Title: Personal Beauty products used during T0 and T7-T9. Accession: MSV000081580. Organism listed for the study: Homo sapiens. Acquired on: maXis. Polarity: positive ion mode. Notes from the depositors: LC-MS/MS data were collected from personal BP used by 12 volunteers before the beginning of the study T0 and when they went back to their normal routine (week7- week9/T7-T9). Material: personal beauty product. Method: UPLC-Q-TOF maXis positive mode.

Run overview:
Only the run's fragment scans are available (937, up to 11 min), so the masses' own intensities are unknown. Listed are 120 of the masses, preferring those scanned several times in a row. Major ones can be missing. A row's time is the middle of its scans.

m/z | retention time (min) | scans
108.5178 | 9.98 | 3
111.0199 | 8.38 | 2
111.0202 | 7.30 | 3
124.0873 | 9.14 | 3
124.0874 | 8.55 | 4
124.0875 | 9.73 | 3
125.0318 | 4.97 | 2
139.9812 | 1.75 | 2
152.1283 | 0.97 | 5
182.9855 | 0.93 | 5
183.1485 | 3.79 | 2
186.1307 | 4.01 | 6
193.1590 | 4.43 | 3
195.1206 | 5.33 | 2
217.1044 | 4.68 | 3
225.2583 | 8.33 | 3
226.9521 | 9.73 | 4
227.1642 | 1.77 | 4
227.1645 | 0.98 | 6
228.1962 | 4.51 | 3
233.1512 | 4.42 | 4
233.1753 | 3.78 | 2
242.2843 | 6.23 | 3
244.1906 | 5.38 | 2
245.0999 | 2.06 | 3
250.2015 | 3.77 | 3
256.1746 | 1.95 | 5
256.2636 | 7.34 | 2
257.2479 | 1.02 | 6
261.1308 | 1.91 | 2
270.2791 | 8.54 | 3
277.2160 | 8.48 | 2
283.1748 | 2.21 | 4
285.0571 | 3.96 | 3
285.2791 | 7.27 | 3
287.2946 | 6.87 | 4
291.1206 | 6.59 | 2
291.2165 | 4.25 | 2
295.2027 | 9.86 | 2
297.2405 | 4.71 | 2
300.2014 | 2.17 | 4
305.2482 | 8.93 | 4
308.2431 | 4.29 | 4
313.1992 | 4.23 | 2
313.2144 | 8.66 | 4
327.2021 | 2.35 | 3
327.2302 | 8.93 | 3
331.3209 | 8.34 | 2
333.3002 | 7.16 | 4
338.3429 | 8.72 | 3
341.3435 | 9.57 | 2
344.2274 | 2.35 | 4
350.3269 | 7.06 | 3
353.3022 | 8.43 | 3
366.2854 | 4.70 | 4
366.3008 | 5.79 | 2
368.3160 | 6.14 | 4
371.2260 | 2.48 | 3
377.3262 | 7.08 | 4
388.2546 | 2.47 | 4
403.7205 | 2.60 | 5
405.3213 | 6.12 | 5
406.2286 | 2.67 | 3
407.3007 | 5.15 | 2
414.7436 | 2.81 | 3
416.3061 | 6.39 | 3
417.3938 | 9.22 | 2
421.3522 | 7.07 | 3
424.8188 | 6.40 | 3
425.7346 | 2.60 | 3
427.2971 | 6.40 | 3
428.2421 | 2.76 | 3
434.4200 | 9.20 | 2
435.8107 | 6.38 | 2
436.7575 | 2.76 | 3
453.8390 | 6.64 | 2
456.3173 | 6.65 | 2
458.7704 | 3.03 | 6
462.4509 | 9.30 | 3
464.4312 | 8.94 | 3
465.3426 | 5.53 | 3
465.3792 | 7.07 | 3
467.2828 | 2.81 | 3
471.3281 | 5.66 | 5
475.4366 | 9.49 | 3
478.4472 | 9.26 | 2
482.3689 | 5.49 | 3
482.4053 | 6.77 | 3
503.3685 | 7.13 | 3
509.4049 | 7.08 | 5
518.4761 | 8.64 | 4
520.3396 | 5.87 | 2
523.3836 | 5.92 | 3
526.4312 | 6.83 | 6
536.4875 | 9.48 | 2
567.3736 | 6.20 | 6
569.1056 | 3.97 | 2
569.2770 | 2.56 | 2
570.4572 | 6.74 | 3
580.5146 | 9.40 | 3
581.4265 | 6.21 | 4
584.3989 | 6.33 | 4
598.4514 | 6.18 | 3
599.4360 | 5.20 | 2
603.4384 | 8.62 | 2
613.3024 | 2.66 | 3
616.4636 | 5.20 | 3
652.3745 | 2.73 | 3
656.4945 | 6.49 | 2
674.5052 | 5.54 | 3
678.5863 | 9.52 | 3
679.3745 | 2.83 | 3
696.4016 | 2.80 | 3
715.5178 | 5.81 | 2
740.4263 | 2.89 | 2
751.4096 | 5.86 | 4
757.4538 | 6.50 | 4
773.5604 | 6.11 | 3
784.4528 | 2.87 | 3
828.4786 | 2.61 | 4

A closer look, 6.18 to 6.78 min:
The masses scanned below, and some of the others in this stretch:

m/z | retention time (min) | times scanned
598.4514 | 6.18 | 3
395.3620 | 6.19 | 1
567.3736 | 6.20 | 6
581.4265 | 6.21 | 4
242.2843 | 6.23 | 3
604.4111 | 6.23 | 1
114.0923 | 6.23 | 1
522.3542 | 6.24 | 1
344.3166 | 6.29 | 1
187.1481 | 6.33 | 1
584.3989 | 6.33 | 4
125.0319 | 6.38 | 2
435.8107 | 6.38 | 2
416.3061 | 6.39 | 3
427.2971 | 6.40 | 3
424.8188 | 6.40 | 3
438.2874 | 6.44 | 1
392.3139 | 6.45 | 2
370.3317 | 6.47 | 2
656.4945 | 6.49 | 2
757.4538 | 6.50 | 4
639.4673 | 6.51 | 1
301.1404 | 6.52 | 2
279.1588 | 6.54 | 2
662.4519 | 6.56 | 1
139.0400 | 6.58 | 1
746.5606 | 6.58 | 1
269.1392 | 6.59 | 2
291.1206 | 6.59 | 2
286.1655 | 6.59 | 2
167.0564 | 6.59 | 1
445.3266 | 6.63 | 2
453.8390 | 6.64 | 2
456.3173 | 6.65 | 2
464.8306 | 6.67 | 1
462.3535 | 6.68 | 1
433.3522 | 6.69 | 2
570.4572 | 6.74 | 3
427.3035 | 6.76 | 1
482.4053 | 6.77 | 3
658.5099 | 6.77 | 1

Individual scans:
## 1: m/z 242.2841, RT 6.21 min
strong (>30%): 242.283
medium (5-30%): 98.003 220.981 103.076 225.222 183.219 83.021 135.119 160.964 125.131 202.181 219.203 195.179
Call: Tentative composition C16H36N+. A better scan would help confirm this.

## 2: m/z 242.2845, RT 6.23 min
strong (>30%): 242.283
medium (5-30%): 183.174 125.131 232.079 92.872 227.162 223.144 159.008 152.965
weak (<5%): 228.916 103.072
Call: Tentative composition C16H36N+.

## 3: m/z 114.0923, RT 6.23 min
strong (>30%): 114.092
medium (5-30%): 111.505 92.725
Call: Ion formula C6H12NO+; adduct and structure open. A better scan would help confirm this.

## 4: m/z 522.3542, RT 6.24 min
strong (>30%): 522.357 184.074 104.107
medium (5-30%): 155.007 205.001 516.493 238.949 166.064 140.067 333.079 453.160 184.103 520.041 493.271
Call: Fragments are those of a lysophosphatidylcholine. Mass fits LPC 18:1, C26H52NO7P, as [M+H]+.
Annotated peaks: 104.107: C5H14NO+ | 184.074: C5H15NO4P+ | 522.357: C26H53NO7P+ (precursor)

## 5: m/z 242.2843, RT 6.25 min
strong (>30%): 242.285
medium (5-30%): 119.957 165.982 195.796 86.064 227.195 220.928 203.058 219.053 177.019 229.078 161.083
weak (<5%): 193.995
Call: Tentative composition C16H36N+. Some main peaks are unassigned, so the spectrum may be mixed.

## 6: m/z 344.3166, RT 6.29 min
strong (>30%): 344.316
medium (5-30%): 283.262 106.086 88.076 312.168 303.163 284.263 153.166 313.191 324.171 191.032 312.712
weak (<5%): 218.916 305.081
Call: Tentative composition C20H42NO3+.

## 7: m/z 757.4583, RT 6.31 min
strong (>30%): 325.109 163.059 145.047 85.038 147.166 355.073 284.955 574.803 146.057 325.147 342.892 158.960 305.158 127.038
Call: Fragments with one fitting formula: 85.038 C3H5N2O+.

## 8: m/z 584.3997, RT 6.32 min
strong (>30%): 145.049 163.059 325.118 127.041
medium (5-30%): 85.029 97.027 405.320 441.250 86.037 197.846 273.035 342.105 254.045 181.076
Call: Tentative composition C28H58NO11+.
Annotated peaks: 85.029: C4H5O2+ | 97.027: C5H5O2+ | 145.049: C6H9O4+ | 163.059: C6H11O5+ | 405.320: C22H45O6+ (C6H13NO5 lost)

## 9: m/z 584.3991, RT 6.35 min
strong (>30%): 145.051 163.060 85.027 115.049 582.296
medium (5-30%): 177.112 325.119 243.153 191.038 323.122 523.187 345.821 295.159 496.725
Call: Tentative composition C28H58NO11+.

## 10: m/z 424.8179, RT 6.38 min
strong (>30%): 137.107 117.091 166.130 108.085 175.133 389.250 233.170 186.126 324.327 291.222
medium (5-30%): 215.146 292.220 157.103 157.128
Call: Fragments with one fitting formula: 137.107 C8H13N2+.

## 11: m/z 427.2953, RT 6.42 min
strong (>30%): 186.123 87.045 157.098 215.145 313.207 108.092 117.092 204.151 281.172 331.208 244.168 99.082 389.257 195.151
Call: Fragments with one fitting formula: 117.092 C6H13O2+, 87.045 C4H7O2+.

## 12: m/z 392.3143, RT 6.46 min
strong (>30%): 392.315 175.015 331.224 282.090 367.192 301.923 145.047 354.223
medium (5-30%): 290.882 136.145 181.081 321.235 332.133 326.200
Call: Tentative composition C22H43NNaO3+. This ion alone may not settle the call. Some main peaks are unassigned, so the spectrum may be mixed.

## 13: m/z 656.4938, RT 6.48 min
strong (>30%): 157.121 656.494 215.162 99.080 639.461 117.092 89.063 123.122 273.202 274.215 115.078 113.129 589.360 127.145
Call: Tentative composition C33H70NO11+. This ion alone may not settle the call.

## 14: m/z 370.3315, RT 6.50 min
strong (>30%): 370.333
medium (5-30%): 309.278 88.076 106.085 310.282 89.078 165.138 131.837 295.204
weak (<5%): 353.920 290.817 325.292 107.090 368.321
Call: Tentative composition C22H44NO3+.

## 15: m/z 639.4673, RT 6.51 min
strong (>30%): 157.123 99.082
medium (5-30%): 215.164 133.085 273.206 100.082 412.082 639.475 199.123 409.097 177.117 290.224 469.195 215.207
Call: C33H67O11+; most likely C33H66O11 as [M+H]+. No structure assigned. A better scan would help confirm this.
Annotated peaks: 99.082: C6H11O+ | 133.085: C6H13O3+ | 157.123: C9H17O2+ | 215.164: C12H23O3+ | 273.206: C15H29O4+

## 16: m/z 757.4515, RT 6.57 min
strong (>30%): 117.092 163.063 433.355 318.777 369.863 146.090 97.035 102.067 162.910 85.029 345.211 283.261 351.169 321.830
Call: Fragments with one fitting formula: 117.092 C6H13O2+, 85.029 C4H5O2+.

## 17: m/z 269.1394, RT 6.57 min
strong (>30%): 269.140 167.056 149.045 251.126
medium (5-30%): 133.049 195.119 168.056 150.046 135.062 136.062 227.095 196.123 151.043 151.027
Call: Tentative composition C14H21O5+. This spectrum alone may not be enough to confirm it.

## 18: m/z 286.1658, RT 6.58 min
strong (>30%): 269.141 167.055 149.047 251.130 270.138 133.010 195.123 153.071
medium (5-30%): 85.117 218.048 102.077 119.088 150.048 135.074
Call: Neutral losses: H2O + NH3 to 251.130.

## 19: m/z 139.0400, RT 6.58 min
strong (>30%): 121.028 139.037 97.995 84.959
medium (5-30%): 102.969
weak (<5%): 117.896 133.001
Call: Tentative composition C7H7O3+.
Annotated peaks: 121.028: C7H5O2+ (H2O lost) | 139.037: C7H7O3+ (precursor)
Possible structures for C7H6O3 [M+H]+ (probability): Salicylic acid, O=C(O)c1ccccc1O, p=7% | 4-hydroxy-4,5-dihydrocyclopenta[b]furan-6-one, O=C1CC(O)c2ccoc21, p=3% | 3-(furan-2-yl)prop-2-enoic acid, O=C(O)C=Cc1ccco1, p=3% | 2-acetyl-3-hydroxycyclopenta-2,4-dien-1-one, CC(=O)C1=C(O)C=CC1=O, p=3% | something else, p=84%

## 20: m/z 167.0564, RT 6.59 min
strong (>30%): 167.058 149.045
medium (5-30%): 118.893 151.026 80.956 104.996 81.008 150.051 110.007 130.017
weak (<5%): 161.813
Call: Tentative composition C6H7N4O2+.

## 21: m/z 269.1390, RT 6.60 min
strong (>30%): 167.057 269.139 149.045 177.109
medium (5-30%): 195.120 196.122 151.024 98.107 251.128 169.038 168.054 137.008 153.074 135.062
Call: Tentative composition C14H21O5+. This spectrum alone may not be enough to confirm it. Some main peaks are unassigned, so the spectrum may be mixed.

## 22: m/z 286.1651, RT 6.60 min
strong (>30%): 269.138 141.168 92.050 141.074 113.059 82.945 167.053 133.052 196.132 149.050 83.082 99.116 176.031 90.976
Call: Neutral losses: NH3 to 269.138. Fragments with one fitting formula: 99.116 C7H15+, 92.050 C6H6N+.

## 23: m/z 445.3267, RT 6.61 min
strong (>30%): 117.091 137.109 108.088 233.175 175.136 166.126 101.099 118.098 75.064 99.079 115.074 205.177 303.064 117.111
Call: Fragments with one fitting formula: 137.109 C8H13N2+, 118.098 C4H12N3O+.

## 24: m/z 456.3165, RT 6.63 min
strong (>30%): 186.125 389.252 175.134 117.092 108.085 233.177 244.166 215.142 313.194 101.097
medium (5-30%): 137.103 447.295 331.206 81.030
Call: Fragments with one fitting formula: 117.092 C6H13O2+, 101.097 C6H13O+.

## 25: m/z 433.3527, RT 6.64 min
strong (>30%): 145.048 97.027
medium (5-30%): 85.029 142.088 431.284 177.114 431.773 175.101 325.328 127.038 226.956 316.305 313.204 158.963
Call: Tentative composition C24H49O6+. Some main peaks are unassigned, so the spectrum may be mixed.

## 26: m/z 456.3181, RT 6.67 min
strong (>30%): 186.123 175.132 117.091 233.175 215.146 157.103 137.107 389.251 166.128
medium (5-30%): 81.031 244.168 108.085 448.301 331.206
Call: Fragments with one fitting formula: 137.107 C8H13N2+.

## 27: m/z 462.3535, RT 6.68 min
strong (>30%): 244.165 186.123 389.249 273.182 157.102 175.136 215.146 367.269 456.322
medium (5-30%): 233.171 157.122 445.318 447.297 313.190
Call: Fragments with one fitting formula: 157.102 C12H13+.

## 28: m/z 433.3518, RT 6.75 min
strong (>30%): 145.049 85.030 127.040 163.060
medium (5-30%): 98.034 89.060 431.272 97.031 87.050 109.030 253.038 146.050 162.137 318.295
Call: Tentative composition C24H49O6+. Some main peaks are unassigned, so the spectrum may be mixed.

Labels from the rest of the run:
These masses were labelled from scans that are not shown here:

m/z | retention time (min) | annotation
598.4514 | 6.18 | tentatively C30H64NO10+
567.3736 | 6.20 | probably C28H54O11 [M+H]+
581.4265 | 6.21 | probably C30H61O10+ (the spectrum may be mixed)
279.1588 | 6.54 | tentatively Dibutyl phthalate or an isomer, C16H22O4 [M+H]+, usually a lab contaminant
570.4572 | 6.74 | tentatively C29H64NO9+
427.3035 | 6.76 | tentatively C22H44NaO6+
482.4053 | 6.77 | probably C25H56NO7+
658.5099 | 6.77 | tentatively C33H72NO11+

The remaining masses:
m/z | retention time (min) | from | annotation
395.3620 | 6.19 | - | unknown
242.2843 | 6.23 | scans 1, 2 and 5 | tentatively C16H36N+
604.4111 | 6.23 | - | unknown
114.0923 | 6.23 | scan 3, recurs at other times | probably C6H12NO+ (perhaps background, or a peak's tail)
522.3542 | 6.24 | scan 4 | LPC 18:1, C26H52NO7P [M+H]+
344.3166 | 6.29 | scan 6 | tentatively C20H42NO3+
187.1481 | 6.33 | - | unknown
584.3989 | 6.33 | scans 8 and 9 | tentatively C28H58NO11+
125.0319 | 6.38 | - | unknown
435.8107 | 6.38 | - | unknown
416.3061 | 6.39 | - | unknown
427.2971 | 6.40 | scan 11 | unknown
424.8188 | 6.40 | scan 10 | unknown
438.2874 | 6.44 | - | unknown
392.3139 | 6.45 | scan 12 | tentatively C22H43NNaO3+ (the spectrum may be mixed)
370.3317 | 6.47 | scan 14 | tentatively C22H44NO3+
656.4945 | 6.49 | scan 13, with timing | probably [M+NH4]+ of the molecule that gives 639.4673 (C33H66O11)
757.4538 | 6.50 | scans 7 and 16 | unknown
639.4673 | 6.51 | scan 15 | probably C33H66O11 [M+H]+
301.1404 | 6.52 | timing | probably [M+Na]+ of the molecule that gives 279.1588 (tentatively Dibutyl phthalate or an isomer), usually a lab contaminant
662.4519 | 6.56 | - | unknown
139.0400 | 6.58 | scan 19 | tentatively C7H7O3+
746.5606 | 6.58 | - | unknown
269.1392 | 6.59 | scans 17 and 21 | tentatively C14H21O5+
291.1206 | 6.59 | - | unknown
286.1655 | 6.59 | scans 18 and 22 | unknown
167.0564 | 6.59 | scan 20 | tentatively C6H7N4O2+
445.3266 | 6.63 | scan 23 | unknown
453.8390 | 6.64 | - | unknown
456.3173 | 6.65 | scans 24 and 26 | unknown
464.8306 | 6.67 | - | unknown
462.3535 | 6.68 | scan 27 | unknown
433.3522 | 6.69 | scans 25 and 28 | tentatively C24H49O6+ (the spectrum may be mixed)

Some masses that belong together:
- At 6.51 min, 2 masses probably come from one molecule, C33H66O11: 639.4673 [M+H]+ and 656.4945 [M+NH4]+.
- At 6.54 min, 2 masses probably come from one molecule, tentatively Dibutyl phthalate or an isomer (C16H22O4), usually a lab contaminant: 279.1588 [M+H]+ and 301.1404 [M+Na]+.